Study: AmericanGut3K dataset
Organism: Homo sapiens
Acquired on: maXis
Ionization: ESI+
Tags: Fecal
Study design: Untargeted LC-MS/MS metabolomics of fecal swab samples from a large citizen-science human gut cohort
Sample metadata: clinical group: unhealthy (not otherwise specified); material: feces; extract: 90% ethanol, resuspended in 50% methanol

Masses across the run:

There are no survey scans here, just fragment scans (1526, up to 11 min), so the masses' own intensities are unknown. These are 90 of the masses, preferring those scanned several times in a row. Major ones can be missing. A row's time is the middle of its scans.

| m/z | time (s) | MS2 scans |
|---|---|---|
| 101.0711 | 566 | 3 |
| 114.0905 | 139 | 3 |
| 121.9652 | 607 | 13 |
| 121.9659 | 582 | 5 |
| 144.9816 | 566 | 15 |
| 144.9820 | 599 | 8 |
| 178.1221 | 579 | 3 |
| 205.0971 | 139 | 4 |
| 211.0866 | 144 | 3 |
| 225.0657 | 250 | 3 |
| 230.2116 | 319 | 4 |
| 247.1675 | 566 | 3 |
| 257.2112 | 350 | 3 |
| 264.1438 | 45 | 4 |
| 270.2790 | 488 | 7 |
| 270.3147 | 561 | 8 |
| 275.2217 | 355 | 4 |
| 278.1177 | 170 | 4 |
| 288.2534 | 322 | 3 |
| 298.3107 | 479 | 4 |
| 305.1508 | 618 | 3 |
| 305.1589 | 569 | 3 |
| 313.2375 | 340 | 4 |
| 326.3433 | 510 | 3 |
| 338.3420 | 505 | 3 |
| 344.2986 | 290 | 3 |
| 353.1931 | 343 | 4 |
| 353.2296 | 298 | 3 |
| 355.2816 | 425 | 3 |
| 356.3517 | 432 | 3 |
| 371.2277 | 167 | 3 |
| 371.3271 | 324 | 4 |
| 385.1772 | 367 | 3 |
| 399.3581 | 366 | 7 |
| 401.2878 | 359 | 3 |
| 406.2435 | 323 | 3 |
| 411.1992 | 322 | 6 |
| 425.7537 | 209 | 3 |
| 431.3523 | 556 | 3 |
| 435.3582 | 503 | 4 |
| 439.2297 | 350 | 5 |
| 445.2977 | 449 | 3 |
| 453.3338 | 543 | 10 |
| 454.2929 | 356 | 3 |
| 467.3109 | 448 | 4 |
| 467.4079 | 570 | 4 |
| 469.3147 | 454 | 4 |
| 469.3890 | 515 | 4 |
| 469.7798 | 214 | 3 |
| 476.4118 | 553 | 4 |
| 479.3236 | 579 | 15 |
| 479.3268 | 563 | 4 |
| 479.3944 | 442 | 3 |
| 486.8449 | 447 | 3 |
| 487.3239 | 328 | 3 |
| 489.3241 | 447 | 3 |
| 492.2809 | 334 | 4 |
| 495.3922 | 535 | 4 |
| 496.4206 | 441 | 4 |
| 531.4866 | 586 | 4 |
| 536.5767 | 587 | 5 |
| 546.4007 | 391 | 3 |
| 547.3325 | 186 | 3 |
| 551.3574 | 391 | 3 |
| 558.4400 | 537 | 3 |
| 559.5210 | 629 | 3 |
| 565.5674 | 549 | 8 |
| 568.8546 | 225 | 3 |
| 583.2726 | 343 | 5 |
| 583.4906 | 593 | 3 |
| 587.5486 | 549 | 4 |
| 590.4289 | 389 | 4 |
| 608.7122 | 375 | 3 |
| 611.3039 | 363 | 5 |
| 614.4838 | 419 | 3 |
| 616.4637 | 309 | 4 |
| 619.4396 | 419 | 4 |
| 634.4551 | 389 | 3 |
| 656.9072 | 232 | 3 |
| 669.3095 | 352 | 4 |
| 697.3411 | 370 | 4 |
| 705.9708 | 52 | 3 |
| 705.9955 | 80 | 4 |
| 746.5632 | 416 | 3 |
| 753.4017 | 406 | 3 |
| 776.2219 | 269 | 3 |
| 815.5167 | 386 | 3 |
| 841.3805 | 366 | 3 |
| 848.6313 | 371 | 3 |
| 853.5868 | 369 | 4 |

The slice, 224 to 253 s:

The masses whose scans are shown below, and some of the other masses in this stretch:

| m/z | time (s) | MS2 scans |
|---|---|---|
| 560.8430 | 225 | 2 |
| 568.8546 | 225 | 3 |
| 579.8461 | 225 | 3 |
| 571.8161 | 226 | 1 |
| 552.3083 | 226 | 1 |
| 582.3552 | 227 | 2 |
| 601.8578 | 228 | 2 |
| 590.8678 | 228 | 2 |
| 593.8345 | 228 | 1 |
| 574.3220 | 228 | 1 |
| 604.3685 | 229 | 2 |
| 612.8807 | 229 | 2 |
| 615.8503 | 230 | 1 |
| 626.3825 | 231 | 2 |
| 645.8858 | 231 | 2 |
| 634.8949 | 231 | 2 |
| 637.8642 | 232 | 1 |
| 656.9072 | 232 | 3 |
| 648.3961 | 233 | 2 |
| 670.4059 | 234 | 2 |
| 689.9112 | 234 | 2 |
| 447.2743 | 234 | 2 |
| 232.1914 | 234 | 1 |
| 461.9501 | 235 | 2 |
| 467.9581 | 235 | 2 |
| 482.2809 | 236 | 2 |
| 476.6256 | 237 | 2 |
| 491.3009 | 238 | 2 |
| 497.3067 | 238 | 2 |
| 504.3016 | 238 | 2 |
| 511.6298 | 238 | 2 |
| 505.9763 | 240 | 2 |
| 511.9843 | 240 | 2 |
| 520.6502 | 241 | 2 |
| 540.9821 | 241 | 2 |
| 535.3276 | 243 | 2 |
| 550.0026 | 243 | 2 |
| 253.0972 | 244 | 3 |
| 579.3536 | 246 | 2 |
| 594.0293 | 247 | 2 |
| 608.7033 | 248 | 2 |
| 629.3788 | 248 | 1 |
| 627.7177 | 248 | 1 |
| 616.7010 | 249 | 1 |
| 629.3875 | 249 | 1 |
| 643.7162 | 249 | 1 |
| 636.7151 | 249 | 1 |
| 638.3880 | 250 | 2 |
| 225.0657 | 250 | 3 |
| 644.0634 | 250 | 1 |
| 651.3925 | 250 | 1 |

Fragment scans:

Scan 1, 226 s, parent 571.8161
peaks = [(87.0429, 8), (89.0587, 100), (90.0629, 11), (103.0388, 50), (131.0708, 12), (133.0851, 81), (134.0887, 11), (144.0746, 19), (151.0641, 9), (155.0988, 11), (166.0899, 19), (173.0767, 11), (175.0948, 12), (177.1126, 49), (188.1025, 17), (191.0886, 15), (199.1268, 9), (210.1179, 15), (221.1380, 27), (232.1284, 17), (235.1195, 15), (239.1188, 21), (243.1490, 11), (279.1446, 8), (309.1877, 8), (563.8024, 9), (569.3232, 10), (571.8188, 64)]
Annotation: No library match. No formula scored well. Fragments with one fitting formula: 131.0708 C6H11O3+, 103.0388 C4H7O3+, 89.0587 C4H9O2+, 87.0429 C4H7O2+. Commonly read as 89.0587 (polyethylene glycol unit), though other structures fit.

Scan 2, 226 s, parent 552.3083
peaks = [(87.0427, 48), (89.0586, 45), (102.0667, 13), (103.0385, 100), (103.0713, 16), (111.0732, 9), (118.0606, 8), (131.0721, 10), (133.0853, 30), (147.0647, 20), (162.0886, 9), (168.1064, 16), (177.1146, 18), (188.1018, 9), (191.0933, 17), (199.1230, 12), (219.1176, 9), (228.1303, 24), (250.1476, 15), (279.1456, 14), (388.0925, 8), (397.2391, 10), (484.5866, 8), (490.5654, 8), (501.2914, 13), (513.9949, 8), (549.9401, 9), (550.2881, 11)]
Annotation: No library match. No formula scored well. Fragments with one fitting formula: 103.0385 C4H7O3+, 89.0586 C4H9O2+. Commonly read as 89.0586 (polyethylene glycol unit), though other structures fit.

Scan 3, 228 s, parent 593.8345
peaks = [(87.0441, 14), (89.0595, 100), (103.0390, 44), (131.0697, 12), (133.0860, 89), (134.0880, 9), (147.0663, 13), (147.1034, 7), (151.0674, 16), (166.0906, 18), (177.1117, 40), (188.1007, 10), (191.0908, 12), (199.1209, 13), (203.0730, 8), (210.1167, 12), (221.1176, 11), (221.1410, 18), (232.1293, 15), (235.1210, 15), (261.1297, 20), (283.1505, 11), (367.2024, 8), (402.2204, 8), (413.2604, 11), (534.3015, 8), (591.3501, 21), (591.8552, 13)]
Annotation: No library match. No formula scored well. Fragments with one fitting formula: 103.0390 C4H7O3+, 89.0595 C4H9O2+, 87.0441 C4H7O2+. Commonly read as 89.0595 (polyethylene glycol unit), though other structures fit.

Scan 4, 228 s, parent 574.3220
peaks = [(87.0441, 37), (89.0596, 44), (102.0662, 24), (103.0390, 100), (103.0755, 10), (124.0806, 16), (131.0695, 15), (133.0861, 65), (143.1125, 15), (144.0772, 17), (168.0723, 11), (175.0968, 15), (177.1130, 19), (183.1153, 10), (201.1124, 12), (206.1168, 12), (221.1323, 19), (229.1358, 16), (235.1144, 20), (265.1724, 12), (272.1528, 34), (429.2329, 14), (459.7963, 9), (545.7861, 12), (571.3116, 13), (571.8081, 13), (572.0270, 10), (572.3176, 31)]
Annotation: Ion formula probably C28H48NO11+. This spectrum alone may not be enough to confirm it.
Assigned peaks:
  87.0441 C4H7O2+
  89.0596 C4H9O2+
  103.0390 C4H7O3+
  103.0755 C5H11O2+
  131.0695 C6H11O3+
  175.0968 C8H15O4+
  183.1153 C14H15+
  201.1124 C10H17O4+
  206.1168 C12H16NO2+
  429.2329 C18H37O11+

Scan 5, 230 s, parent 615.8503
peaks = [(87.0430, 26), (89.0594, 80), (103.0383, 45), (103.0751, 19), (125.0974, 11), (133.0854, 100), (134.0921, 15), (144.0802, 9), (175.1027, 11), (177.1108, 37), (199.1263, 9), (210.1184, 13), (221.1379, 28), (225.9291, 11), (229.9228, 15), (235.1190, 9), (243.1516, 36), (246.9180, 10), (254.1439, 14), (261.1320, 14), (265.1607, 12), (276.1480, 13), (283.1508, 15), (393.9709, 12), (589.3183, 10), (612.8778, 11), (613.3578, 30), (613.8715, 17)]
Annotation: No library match. No formula scored well. Fragments with one fitting formula: 144.0802 C10H10N+, 103.0383 C4H7O3+, 89.0594 C4H9O2+, 87.0430 C4H7O2+. Commonly read as 89.0594 (polyethylene glycol unit), though other structures fit.

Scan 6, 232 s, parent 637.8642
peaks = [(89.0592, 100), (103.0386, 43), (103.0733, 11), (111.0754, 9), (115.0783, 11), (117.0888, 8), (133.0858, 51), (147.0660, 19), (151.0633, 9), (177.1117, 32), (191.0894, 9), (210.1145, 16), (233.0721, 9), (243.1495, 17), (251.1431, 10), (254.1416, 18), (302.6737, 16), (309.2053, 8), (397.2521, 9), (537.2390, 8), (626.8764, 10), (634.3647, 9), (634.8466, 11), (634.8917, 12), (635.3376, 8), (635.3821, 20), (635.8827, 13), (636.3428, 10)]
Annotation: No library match. No formula scored well. Fragments with one fitting formula: 103.0386 C4H7O3+, 89.0592 C4H9O2+. Commonly read as 89.0592 (polyethylene glycol unit), though other structures fit.

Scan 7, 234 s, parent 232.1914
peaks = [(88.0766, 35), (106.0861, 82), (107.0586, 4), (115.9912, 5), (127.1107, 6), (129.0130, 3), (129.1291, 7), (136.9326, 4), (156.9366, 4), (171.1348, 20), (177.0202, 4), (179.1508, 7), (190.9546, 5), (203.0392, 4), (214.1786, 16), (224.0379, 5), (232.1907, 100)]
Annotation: Likely formula C12H25NO3 ([M+H]+, ion C12H26NO3+). A better scan would help confirm this.
Structure candidates for C12H25NO3 [M+H]+, most likely first:
  N,N-bis(2-hydroxyethyl)octanamide, CCCCCCCC(=O)N(CCO)CCO 0.11
  other 0.89
Assigned peaks:
  88.0766 C4H10NO+
  106.0861 C4H12NO2+
  127.1107 C8H15O+
  214.1786 C12H24NO2+ (H2O lost)
  232.1907 C12H26NO3+ precursor

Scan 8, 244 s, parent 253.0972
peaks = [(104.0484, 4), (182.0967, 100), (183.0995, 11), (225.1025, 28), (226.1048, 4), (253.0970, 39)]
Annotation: [M+H]+ of C15H12N2O2, probably phenytoin, O=C1NC(=O)C(c2ccccc2)(c2ccccc2)N1. Class: Azolidines.
Structure candidates for C15H12N2O2 [M+H]+, most likely first:
  phenytoin, O=C1NC(=O)C(c2ccccc2)(c2ccccc2)N1 0.74
  5-imino-4,4-diphenyl-1,3-oxazolidin-2-one, N=C1OC(=O)NC1(c1ccccc1)c1ccccc1 0.07
  5,5-diphenylpyrazolidine-3,4-dione, O=C1NNC(c2ccccc2)(c2ccccc2)C1=O 0.06
  6,6-diphenyl-4H-1,3,4-oxadiazin-5-one, O=C1NN=COC1(c1ccccc1)c1ccccc1 0.04
  other 0.09
Assigned peaks:
  182.0967 C13H12N+ (C2HNO2 lost)
  225.1025 C14H13N2O+ (CO lost)
  253.0970 C15H13N2O2+ precursor

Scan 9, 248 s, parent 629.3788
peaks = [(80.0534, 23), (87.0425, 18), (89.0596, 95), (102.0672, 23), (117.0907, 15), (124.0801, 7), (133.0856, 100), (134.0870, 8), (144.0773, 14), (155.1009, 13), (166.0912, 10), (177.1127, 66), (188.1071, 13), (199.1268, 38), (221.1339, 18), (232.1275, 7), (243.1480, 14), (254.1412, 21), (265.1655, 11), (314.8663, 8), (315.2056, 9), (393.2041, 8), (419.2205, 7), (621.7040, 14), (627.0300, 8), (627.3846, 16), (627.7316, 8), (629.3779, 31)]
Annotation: Ion formula probably C29H57O14+. A better scan would help confirm this.
Structure candidates for C29H56O14 [M+H]+, most likely first:
  C#CCOCCOCCOCCOCCOCCOCCOCCOCCOCCOCCOCCOCCOCCO 0.27
  other 0.73
Assigned peaks:
  89.0596 C4H9O2+
  117.0907 C6H13O2+
  265.1655 C12H25O6+
  629.3779 C29H57O14+ precursor

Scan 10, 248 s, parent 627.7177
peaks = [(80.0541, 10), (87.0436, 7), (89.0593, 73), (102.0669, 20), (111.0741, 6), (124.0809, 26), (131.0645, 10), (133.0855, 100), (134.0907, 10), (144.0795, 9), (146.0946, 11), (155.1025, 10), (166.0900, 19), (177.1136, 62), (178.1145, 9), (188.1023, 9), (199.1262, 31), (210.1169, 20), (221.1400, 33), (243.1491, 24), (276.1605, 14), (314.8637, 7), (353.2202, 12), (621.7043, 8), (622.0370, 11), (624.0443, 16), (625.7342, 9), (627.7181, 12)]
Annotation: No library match. No formula scored well. Fragments with one fitting formula: 89.0593 C4H9O2+, 87.0436 C4H7O2+. Commonly read as 89.0593 (polyethylene glycol unit), though other structures fit.

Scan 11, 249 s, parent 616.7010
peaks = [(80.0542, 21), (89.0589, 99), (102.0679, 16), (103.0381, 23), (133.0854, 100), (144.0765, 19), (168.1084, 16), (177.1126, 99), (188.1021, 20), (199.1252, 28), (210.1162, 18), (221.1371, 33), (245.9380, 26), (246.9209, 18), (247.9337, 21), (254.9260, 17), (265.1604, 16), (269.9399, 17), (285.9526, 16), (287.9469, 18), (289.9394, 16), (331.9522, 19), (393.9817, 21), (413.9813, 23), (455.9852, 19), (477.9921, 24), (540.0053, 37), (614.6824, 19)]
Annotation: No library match. No formula scored well. Fragments with one fitting formula: 103.0381 C4H7O3+, 89.0589 C4H9O2+. Commonly read as 89.0589 (polyethylene glycol unit), though other structures fit.

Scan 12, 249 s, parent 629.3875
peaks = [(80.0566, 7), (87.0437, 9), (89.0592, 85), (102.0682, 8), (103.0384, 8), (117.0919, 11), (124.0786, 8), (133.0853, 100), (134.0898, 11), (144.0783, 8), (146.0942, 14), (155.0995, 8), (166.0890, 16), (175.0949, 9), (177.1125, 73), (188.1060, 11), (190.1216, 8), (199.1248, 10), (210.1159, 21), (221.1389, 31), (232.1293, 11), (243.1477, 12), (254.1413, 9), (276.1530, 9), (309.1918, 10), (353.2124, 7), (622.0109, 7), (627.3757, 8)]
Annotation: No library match. No formula scored well. Fragments with one fitting formula: 103.0384 C4H7O3+, 89.0592 C4H9O2+, 87.0437 C4H7O2+. Commonly read as 89.0592 (polyethylene glycol unit), though other structures fit.

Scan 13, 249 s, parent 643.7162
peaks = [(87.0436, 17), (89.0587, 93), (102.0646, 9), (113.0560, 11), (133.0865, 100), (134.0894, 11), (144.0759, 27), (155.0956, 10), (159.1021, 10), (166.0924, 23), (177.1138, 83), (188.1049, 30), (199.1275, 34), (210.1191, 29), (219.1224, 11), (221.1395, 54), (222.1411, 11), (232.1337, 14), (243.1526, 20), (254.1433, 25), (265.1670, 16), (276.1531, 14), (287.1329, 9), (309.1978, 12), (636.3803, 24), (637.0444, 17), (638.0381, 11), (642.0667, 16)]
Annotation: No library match. No formula scored well. Fragments with one fitting formula: 159.1021 C8H15O3+, 144.0759 C5H10N3O2+, 89.0587 C4H9O2+, 87.0436 C4H7O2+. Commonly read as 89.0587 (polyethylene glycol unit), though other structures fit.

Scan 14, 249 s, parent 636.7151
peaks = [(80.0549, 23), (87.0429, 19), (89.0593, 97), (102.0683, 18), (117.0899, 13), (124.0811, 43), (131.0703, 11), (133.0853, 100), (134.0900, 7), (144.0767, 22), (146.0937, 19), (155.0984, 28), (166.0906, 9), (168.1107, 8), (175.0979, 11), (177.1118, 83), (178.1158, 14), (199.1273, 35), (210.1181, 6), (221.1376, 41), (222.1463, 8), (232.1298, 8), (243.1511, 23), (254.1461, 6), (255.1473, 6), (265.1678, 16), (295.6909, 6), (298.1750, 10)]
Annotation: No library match. No formula scored well. Fragments with one fitting formula: 131.0703 C6H11O3+, 89.0593 C4H9O2+, 87.0429 C4H7O2+. Commonly read as 89.0593 (polyethylene glycol unit), though other structures fit.

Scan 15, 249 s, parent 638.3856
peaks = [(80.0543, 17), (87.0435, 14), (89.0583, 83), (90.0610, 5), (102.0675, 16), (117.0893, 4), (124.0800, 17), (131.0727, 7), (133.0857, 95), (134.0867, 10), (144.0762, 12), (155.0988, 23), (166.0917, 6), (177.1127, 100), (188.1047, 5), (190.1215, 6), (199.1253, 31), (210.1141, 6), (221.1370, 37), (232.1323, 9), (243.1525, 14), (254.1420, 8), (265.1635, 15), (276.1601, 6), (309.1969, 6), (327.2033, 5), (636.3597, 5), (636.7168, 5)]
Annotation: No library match. No formula scored well. Fragments with one fitting formula: 144.0762 C5H10N3O2+, 87.0435 C4H7O2+.

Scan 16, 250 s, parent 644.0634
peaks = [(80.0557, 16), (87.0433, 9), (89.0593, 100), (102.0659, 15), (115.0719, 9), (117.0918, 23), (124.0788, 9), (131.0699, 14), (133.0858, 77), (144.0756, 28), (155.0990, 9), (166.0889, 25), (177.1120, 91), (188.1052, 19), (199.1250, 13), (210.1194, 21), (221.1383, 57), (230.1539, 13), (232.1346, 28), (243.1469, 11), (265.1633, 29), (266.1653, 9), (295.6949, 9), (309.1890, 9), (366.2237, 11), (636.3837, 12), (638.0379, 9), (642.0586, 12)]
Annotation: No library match. No formula scored well. Fragments with one fitting formula: 144.0756 C5H10N3O2+, 117.0918 C6H13O2+, 89.0593 C4H9O2+, 87.0433 C4H7O2+. Commonly read as 89.0593 (polyethylene glycol unit), though other structures fit.

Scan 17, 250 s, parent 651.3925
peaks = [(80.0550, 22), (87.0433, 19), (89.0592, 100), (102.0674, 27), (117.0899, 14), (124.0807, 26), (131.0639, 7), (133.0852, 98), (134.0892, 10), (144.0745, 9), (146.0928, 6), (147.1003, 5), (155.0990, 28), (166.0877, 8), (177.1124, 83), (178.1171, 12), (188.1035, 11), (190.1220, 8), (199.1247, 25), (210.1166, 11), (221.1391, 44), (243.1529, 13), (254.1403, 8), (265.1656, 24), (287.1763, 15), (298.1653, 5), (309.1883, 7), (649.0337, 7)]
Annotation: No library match. No formula scored well. Fragments with one fitting formula: 89.0592 C4H9O2+, 87.0433 C4H7O2+. Commonly read as 89.0592 (polyethylene glycol unit), though other structures fit.

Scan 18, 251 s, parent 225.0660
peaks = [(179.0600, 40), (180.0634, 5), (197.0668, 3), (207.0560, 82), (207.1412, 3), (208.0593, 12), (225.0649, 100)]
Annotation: [M+H]+ of C13H8N2O2, probably phenazine-1-carboxylic acid, O=C(O)c1cccc2nc3ccccc3nc12. Class: Diazanaphthalenes. A better scan would help confirm this.
Structure candidates for C13H8N2O2 [M+H]+, most likely first:
  phenazine-1-carboxylic acid, O=C(O)c1cccc2nc3ccccc3nc12 0.84
  other 0.16
Assigned peaks:
  179.0600 C12H7N2+ (CH2O2 lost)
  207.0560 C13H7N2O+ (H2O lost)
  225.0649 C13H9N2O2+ precursor

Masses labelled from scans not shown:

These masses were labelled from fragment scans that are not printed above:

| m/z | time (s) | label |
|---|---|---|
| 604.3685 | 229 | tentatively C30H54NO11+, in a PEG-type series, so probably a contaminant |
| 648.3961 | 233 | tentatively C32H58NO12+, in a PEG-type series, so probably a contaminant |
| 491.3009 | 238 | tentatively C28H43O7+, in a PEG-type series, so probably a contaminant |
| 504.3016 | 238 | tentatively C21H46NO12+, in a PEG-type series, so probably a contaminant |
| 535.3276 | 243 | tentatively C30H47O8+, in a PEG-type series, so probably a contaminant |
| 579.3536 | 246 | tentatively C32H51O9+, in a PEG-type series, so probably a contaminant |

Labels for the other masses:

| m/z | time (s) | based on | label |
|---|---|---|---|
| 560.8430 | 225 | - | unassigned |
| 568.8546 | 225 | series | probably a PEG-type polymer or detergent, in a series with steps of C2H4O |
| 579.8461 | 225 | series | probably a PEG-type polymer or detergent, in a series with steps of C2H4O |
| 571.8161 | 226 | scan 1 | unassigned |
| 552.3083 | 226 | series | probably a PEG-type polymer or detergent, in a series with steps of C2H4O |
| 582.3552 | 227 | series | probably a PEG-type polymer or detergent, in a series with steps of C2H4O |
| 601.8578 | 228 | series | probably a PEG-type polymer or detergent, in a series with steps of C2H4O |
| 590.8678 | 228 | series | probably a PEG-type polymer or detergent, in a series with steps of C2H4O |
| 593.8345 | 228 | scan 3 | unassigned |
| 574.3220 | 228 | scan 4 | tentatively C28H48NO11+, in a PEG-type series, so probably a contaminant |
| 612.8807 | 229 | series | probably a PEG-type polymer or detergent, in a series with steps of C2H4O |
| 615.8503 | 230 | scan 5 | unassigned |
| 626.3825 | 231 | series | probably a PEG-type polymer or detergent, in a series with steps of C2H4O |
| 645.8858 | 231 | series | probably a PEG-type polymer or detergent, in a series with steps of C2H4O |
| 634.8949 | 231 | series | probably a PEG-type polymer or detergent, in a series with steps of C2H4O |
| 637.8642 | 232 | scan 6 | unassigned |
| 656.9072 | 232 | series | probably a PEG-type polymer or detergent, in a series with steps of C2H4O |
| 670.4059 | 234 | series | probably a PEG-type polymer or detergent, in a series with steps of C2H4O |
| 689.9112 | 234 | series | probably a PEG-type polymer or detergent, in a series with steps of C2H4O |
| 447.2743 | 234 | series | probably a PEG-type polymer or detergent, in a series with steps of C2H4O |
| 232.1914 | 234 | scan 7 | probably C12H25NO3 [M+H]+ |
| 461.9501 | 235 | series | probably a PEG-type polymer or detergent, in a series with steps of C2H4O |
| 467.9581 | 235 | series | probably a PEG-type polymer or detergent, in a series with steps of C2H4O |
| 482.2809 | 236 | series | probably a PEG-type polymer or detergent, in a series with steps of C2H4O |
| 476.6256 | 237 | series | probably a PEG-type polymer or detergent, in a series with steps of C2H4O |
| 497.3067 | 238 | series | probably a PEG-type polymer or detergent, in a series with steps of C2H4O |
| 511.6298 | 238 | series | probably a PEG-type polymer or detergent, in a series with steps of C2H4O |
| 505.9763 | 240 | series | probably a PEG-type polymer or detergent, in a series with steps of C2H4O |
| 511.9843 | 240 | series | probably a PEG-type polymer or detergent, in a series with steps of C2H4O |
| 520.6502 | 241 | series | probably a PEG-type polymer or detergent, in a series with steps of C2H4O |
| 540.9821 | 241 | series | probably a PEG-type polymer or detergent, in a series with steps of C2H4O |
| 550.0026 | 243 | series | probably a PEG-type polymer or detergent, in a series with steps of C2H4O |
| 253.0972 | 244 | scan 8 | likely phenytoin, C15H12N2O2 [M+H]+ |
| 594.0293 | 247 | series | probably a PEG-type polymer or detergent, in a series with steps of C2H4O |
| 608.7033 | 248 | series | probably a PEG-type polymer or detergent, in a series with steps of C2H4O |
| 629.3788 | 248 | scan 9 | tentatively C29H57O14+ |
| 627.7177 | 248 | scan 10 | unassigned |
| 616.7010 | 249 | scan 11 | unassigned |
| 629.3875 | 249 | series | probably a PEG-type polymer or detergent, in a series with steps of C2H4O |
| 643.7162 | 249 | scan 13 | unassigned |
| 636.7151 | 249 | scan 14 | unassigned |
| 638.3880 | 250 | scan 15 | unassigned |
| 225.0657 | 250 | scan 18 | likely phenazine-1-carboxylic acid, C13H8N2O2 [M+H]+ |
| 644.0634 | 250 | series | probably a PEG-type polymer or detergent, in a series with steps of C2H4O |
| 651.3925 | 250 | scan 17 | unassigned |